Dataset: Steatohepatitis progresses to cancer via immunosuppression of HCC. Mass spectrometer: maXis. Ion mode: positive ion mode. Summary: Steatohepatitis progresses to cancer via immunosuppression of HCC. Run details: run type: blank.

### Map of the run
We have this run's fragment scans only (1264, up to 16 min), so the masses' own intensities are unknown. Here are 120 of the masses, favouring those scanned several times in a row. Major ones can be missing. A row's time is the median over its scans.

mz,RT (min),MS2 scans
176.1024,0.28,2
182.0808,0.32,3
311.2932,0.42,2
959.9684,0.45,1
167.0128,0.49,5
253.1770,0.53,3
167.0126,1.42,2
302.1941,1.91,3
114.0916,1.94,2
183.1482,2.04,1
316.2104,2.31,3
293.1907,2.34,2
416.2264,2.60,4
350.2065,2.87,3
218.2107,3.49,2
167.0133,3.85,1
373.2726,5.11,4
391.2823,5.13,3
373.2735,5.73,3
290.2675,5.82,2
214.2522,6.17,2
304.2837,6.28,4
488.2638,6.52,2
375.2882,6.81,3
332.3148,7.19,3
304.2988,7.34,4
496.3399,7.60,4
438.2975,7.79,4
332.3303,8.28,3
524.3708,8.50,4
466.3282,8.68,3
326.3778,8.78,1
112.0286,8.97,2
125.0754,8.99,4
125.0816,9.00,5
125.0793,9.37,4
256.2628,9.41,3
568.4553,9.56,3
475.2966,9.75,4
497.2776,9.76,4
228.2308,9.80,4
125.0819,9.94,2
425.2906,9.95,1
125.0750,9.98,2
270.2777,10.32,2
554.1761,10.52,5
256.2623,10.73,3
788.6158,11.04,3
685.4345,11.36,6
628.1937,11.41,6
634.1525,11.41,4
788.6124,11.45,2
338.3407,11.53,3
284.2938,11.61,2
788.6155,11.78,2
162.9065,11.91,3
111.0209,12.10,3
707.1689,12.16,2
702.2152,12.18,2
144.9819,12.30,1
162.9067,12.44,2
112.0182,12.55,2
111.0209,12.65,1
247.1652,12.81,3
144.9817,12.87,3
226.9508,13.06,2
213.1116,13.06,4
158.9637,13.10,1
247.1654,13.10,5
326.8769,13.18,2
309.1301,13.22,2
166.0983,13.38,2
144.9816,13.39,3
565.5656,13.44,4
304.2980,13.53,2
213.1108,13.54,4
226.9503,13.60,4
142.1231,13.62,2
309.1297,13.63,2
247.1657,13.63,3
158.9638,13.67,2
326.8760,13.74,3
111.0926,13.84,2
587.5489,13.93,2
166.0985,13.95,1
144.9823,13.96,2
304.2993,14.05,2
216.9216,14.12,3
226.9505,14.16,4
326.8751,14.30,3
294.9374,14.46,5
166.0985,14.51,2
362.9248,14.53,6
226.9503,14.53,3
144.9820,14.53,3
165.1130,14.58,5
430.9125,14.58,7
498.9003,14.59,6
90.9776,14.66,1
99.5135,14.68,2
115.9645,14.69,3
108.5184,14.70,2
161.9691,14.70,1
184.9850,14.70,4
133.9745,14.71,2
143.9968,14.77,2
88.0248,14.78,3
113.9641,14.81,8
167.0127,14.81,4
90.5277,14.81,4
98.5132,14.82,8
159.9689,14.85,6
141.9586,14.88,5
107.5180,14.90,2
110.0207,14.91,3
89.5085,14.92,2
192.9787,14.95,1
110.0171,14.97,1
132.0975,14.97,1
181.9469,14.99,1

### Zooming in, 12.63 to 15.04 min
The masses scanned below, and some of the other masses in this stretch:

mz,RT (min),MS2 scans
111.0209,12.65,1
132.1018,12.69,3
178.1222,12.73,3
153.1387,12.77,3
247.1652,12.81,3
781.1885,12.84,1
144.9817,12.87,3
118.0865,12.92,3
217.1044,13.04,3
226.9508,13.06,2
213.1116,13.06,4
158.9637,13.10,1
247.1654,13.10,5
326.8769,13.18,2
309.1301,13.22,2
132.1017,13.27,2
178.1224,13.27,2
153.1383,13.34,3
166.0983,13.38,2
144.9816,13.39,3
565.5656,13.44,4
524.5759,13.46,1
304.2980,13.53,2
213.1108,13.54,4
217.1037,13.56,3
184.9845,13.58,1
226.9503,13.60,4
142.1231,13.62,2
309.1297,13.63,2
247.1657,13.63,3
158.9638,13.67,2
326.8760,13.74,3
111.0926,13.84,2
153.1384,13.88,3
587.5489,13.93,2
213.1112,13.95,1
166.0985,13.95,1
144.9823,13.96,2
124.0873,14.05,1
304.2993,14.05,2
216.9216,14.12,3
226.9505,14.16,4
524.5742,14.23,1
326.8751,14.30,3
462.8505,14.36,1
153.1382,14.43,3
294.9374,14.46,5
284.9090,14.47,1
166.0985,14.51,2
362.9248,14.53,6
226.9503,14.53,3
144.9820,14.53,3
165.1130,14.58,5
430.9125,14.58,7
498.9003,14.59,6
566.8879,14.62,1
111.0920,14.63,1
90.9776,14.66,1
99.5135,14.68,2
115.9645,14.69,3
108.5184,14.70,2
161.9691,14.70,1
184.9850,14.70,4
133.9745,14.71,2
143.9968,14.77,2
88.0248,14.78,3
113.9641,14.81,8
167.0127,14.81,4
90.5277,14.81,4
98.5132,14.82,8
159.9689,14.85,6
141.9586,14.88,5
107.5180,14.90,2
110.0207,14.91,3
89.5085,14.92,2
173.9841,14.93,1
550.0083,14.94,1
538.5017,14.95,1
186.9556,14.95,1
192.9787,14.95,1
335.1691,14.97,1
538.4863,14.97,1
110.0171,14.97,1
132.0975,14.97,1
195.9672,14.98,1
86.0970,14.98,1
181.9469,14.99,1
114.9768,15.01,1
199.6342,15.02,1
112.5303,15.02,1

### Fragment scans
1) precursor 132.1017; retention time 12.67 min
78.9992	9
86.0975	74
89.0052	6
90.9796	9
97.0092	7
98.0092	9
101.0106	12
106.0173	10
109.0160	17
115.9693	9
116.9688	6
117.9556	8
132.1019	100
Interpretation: C6H14NO2+; most likely C6H13NO2 as [M+H]+. No structure assigned.

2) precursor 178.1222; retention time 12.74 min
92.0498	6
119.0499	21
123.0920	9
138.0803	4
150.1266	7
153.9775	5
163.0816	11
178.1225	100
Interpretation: Best ion formula, uncertain: C11H16NO+. Estimated probability 0.58.
Peaks:
- 92.0498 C6H6N+
- 119.0499 C8H7O+
- 150.1266 C10H16N+
- 178.1225 precursor

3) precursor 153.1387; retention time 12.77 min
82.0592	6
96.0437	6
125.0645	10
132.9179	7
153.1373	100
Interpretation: The ion is C9H17N2+. This scan alone may not settle the call.

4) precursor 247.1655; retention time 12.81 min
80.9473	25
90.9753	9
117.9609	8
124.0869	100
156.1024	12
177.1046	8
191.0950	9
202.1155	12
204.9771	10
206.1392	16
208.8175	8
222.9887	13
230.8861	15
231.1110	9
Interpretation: Best ion formula, uncertain: C12H19N6+. This scan alone may not settle the call. Estimated probability 0.90.
Peaks:
- 124.0869 C6H10N3+
- 206.1392 C10H16N5+

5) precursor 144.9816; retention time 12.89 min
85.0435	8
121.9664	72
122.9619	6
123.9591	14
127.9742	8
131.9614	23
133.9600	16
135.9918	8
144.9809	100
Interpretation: Likely inorganic or metal-containing ion. Estimated probability 0.80.

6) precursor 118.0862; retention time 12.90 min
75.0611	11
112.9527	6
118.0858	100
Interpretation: Best ion formula, uncertain: C5H12NO2+. This scan alone may not settle the call.

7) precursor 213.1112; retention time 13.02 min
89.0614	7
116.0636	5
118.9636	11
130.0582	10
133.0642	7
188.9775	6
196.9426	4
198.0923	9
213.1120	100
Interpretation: Best ion formula, uncertain: C9H18NaO4+. This scan alone may not settle the call.

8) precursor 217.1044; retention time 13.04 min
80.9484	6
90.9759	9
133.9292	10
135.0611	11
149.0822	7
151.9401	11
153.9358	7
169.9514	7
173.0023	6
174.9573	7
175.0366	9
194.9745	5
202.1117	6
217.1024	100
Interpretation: Likely inorganic or metal-containing ion. This scan alone may not settle the call. Estimated probability 0.78.

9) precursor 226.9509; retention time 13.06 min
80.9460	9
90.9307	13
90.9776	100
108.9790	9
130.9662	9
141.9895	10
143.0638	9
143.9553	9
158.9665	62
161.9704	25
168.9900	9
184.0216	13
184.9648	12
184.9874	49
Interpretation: Likely salt cluster ion. Estimated probability 0.80.

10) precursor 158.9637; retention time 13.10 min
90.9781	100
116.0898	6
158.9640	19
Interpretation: Likely salt cluster ion. This scan alone may not settle the call. Estimated probability 0.76.

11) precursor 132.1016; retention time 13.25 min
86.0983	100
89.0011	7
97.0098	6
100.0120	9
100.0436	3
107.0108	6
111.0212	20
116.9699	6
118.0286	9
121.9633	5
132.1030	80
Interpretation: The ion is C6H14NO2+. This scan alone may not settle the call.

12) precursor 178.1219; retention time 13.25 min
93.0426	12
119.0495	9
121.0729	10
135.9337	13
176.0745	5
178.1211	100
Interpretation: Best ion formula, uncertain: C11H16NO+. This scan alone may not settle the call.

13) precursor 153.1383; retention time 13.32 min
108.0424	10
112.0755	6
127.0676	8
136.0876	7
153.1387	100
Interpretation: Best ion formula, uncertain: C9H17N2+. This scan alone may not settle the call.

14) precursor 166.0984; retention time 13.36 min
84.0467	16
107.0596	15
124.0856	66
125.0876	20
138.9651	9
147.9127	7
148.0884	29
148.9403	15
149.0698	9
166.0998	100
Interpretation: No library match. Formula candidates: C8H12N3O+, score 0.87. Top candidate: [M+H]+ of C8H11N3O. If C8H12N3O+: assigned product ions: 149.0698 C8H9N2O+, 148.0884 C8H10N3+, 124.0856 C6H10N3+, 107.0596 C6H7N2+. Mass differences fit H2O to 148.0884.

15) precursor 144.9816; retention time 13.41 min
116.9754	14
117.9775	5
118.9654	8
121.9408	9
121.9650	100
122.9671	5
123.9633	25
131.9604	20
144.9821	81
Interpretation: Likely inorganic or metal-containing ion. Estimated probability 0.80.

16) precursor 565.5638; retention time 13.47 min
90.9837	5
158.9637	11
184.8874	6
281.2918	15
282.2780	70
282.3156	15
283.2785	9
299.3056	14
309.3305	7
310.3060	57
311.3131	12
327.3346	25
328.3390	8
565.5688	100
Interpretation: Best ion formula, uncertain: C36H73N2O2+. Estimated probability 0.57.
Peaks:
- 281.2918 C18H37N2+
- 282.2780 C18H36NO+
- 282.3156 C19H40N+
- 299.3056 C18H39N2O+
- 327.3346 C20H43N2O+
- 565.5688 precursor
Chance of each structure for C36H72N2O2 [M+H]+:
- N-[2-(hexadecanoylamino)ethyl]octadecanamide, CCCCCCCCCCCCCCCCCC(=O)NCCNC(=O)CCCCCCCCCCCCCCC 0.20
- N-[4-(hexadecanoylamino)butyl]hexadecanamide, CCCCCCCCCCCCCCCC(=O)NCCCCNC(=O)CCCCCCCCCCCCCCC 0.11
- other 0.69

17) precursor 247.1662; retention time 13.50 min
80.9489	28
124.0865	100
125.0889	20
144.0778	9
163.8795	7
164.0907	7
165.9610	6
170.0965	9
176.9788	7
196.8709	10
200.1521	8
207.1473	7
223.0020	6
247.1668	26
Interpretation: Best ion formula, uncertain: C12H19N6+. This scan alone may not settle the call. Estimated probability 0.90.
Peaks:
- 124.0865 C6H10N3+
- 247.1668 precursor

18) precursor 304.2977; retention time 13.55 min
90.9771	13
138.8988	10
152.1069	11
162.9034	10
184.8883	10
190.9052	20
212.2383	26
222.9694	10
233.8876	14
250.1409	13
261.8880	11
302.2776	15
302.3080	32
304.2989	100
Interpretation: Best ion formula, uncertain: C21H38N+. This scan alone may not settle the call.

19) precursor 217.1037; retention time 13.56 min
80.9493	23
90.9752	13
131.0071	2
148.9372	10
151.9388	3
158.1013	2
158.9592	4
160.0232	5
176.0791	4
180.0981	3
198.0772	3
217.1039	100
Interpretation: Likely inorganic or metal-containing ion. This scan alone may not settle the call. Estimated probability 0.78.

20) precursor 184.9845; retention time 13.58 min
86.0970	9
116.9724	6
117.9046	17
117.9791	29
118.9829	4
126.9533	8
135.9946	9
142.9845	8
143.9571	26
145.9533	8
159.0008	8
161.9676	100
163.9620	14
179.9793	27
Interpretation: Likely inorganic or metal-containing ion. Estimated probability 0.80.

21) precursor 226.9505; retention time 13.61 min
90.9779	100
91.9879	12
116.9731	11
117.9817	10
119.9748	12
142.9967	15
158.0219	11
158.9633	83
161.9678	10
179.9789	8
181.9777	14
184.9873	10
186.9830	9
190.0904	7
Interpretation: Likely salt cluster ion. Estimated probability 0.80.

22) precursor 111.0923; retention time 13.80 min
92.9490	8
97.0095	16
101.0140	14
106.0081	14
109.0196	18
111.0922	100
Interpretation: Best ion formula, uncertain: C6H11N2+. This scan alone may not settle the call.

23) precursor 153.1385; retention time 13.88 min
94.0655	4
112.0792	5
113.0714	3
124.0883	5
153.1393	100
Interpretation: Best ion formula, uncertain: C9H17N2+. This scan alone may not settle the call.

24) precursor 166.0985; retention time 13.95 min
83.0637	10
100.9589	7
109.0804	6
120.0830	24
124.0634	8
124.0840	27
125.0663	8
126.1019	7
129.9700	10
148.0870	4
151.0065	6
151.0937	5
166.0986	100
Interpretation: The ion is C8H12N3O+. This scan alone may not settle the call.

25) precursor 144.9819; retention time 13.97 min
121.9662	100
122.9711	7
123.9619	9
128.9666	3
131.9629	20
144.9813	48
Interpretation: Likely inorganic or metal-containing ion. Estimated probability 0.80.

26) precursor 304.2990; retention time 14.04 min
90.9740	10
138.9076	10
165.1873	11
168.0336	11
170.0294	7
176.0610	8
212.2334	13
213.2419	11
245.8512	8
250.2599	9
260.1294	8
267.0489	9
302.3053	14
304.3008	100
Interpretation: Best ion formula, uncertain: C21H38N+. This scan alone may not settle the call.

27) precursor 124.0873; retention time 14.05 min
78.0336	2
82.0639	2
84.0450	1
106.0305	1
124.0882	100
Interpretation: C6H10N3+; most likely C6H9N3 as [M+H]+. No structure assigned. Estimated probability 0.83.
Peaks:
- 78.0336 C5H4N+
- 82.0639 C5H8N+
- 124.0882 precursor
Chance of each structure for C6H9N3 [M+H]+:
- 2-amino-4,6-dimethylpyrimidine, Cc1cc(C)nc(N)n1 0.30
- 2H-pyridin-1-ylmethylidenehydrazine, NN=CN1C=CC=CC1 0.13
- 7-methyl-5H-1,3-diazepin-2-amine, CC1=CCC=NC(N)=N1 0.05
- other 0.52

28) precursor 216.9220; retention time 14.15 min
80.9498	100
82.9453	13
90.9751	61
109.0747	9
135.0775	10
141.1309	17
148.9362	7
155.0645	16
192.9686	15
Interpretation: Likely inorganic or metal-containing ion. Estimated probability 0.80.

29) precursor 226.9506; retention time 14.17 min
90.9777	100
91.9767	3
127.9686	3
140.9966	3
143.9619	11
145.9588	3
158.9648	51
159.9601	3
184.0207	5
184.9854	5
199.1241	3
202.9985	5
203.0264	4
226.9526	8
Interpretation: Likely salt cluster ion. Estimated probability 0.97.

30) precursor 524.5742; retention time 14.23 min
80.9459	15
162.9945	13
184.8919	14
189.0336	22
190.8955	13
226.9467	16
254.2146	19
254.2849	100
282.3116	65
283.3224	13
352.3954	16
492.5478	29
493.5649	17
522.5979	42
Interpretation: Best ion formula, uncertain: C35H74NO+. This scan alone may not settle the call.

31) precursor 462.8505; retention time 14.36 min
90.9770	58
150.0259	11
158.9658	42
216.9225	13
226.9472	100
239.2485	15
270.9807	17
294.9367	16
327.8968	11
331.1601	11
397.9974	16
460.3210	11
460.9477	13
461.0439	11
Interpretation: Likely inorganic or metal-containing ion. This scan alone may not settle the call. Estimated probability 0.66.

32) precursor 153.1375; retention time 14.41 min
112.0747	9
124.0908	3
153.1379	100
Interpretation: Best ion formula, uncertain: C9H17N2+. This scan alone may not settle the call.

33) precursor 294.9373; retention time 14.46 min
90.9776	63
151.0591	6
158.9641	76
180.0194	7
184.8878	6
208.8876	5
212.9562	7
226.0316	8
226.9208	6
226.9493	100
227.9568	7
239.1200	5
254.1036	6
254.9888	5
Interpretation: Likely salt cluster ion. Estimated probability 0.80.

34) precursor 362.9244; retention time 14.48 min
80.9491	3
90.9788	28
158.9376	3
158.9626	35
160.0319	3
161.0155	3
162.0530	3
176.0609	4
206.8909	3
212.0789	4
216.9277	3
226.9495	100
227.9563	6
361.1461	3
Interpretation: Likely salt cluster ion. Estimated probability 0.80.

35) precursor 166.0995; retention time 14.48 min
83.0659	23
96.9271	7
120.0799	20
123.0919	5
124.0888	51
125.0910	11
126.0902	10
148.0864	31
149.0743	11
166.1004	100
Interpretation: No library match. Formula: undetermined. Mass differences fit C2H2O to 124.0888. Small ions: 123.0919 C7H11N2+.

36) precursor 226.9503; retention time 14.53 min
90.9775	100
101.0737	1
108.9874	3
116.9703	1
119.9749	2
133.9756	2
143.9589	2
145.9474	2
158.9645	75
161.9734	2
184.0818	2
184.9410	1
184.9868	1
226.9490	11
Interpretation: Likely salt cluster ion. This scan alone may not settle the call. Estimated probability 0.94.

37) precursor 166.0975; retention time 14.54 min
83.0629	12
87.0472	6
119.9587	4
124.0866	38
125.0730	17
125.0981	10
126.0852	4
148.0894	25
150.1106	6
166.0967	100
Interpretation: Best ion formula, uncertain: C8H12N3O+. This scan alone may not settle the call.

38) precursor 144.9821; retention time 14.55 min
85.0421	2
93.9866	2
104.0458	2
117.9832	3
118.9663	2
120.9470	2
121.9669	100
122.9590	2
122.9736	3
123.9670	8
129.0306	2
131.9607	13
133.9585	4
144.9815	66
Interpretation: Likely inorganic or metal-containing ion. Estimated probability 0.80.

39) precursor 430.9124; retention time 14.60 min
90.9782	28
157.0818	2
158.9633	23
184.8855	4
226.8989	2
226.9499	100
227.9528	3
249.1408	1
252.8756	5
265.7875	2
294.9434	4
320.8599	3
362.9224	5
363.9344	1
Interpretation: Likely salt cluster ion. Estimated probability 0.80.

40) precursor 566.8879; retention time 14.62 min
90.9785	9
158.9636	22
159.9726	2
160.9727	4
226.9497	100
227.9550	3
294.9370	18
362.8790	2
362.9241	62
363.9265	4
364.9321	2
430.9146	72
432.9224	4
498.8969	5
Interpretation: Likely salt cluster ion. Estimated probability 0.80.

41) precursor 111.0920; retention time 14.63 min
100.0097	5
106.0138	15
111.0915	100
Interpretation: The ion is C6H11N2+.

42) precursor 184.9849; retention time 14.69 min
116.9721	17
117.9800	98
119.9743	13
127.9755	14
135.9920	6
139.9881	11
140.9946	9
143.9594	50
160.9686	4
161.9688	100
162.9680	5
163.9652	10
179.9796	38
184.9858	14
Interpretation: Likely inorganic or metal-containing ion. Estimated probability 0.80.

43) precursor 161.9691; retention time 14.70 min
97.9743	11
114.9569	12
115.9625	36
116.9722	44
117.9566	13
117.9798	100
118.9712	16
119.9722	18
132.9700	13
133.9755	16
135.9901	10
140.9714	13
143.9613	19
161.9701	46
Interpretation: Likely inorganic or metal-containing ion. Estimated probability 0.80.

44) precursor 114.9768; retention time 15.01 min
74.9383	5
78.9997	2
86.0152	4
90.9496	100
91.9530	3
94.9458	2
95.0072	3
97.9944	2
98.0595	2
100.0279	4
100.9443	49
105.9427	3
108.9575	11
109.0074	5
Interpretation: Likely inorganic or metal-containing ion. Estimated probability 0.80.

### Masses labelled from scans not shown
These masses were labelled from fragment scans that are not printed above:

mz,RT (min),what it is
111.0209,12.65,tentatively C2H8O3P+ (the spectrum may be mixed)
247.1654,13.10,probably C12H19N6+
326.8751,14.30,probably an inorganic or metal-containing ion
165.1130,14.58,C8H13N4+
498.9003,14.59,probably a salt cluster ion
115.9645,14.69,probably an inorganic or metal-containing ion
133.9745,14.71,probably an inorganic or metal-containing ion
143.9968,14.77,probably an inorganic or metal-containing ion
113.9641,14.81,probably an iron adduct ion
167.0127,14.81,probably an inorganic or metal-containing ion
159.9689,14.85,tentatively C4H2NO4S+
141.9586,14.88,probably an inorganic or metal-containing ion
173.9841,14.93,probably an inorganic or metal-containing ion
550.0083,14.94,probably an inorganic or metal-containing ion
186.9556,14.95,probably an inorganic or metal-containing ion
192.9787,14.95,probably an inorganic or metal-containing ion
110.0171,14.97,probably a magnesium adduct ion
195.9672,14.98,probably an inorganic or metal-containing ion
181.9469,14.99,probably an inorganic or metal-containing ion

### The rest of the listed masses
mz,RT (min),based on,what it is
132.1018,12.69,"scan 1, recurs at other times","probably C6H13NO2 [M+H]+ (perhaps background, or a peak's tail)"
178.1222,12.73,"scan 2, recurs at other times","tentatively C11H16NO+ (perhaps background, or a peak's tail)"
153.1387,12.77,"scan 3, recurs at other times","probably C9H17N2+ (perhaps background, or a peak's tail)"
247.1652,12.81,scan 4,tentatively C12H19N6+
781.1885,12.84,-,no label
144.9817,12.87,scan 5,probably an inorganic or metal-containing ion
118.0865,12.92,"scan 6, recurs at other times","tentatively C5H12NO2+ (perhaps background, or a peak's tail)"
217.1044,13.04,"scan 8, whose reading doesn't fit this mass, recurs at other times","no label (perhaps background, or a peak's tail)"
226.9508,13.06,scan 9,probably a salt cluster ion
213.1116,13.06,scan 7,tentatively C9H18NaO4+
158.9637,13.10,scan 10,probably a salt cluster ion
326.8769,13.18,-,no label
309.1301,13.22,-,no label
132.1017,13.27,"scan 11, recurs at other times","probably C6H14NO2+ (perhaps background, or a peak's tail)"
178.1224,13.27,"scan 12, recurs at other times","tentatively C11H16NO+ (perhaps background, or a peak's tail)"
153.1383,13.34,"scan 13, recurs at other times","tentatively C9H17N2+ (perhaps background, or a peak's tail)"
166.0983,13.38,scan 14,no label
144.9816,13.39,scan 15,probably an inorganic or metal-containing ion
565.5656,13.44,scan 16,tentatively C36H73N2O2+
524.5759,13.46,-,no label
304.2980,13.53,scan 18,tentatively C21H38N+
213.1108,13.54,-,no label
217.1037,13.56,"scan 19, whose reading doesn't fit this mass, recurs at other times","no label (perhaps background, or a peak's tail)"
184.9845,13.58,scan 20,probably an inorganic or metal-containing ion
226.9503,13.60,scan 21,probably a salt cluster ion
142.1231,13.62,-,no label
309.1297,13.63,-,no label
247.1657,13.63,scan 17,tentatively C12H19N6+
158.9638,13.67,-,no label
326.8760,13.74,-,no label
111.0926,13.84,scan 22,tentatively C6H11N2+
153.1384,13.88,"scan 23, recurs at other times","tentatively C9H17N2+ (perhaps background, or a peak's tail)"
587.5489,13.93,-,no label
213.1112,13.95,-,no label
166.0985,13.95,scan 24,probably C8H12N3O+
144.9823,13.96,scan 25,probably an inorganic or metal-containing ion
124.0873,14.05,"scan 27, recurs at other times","probably C6H9N3 [M+H]+ (perhaps background, or a peak's tail)"
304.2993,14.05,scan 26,tentatively C21H38N+
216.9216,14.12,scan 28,probably an inorganic or metal-containing ion
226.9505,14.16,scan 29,probably a salt cluster ion
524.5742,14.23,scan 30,tentatively C35H74NO+
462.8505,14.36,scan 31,probably an inorganic or metal-containing ion
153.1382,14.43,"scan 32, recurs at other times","tentatively C9H17N2+ (perhaps background, or a peak's tail)"
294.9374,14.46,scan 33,probably a salt cluster ion
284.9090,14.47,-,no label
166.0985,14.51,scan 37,tentatively C8H12N3O+
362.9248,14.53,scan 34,probably a salt cluster ion
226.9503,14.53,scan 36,probably a salt cluster ion
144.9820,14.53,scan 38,probably an inorganic or metal-containing ion
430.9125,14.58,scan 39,probably a salt cluster ion
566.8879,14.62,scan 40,probably a salt cluster ion
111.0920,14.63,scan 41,probably C6H11N2+
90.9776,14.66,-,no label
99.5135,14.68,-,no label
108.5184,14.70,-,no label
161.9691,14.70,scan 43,probably an inorganic or metal-containing ion
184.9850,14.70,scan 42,probably an inorganic or metal-containing ion
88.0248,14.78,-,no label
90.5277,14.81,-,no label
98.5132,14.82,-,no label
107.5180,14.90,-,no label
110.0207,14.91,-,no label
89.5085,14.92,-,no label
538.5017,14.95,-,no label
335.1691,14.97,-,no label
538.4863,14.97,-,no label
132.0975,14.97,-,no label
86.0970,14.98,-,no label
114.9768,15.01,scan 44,probably an inorganic or metal-containing ion
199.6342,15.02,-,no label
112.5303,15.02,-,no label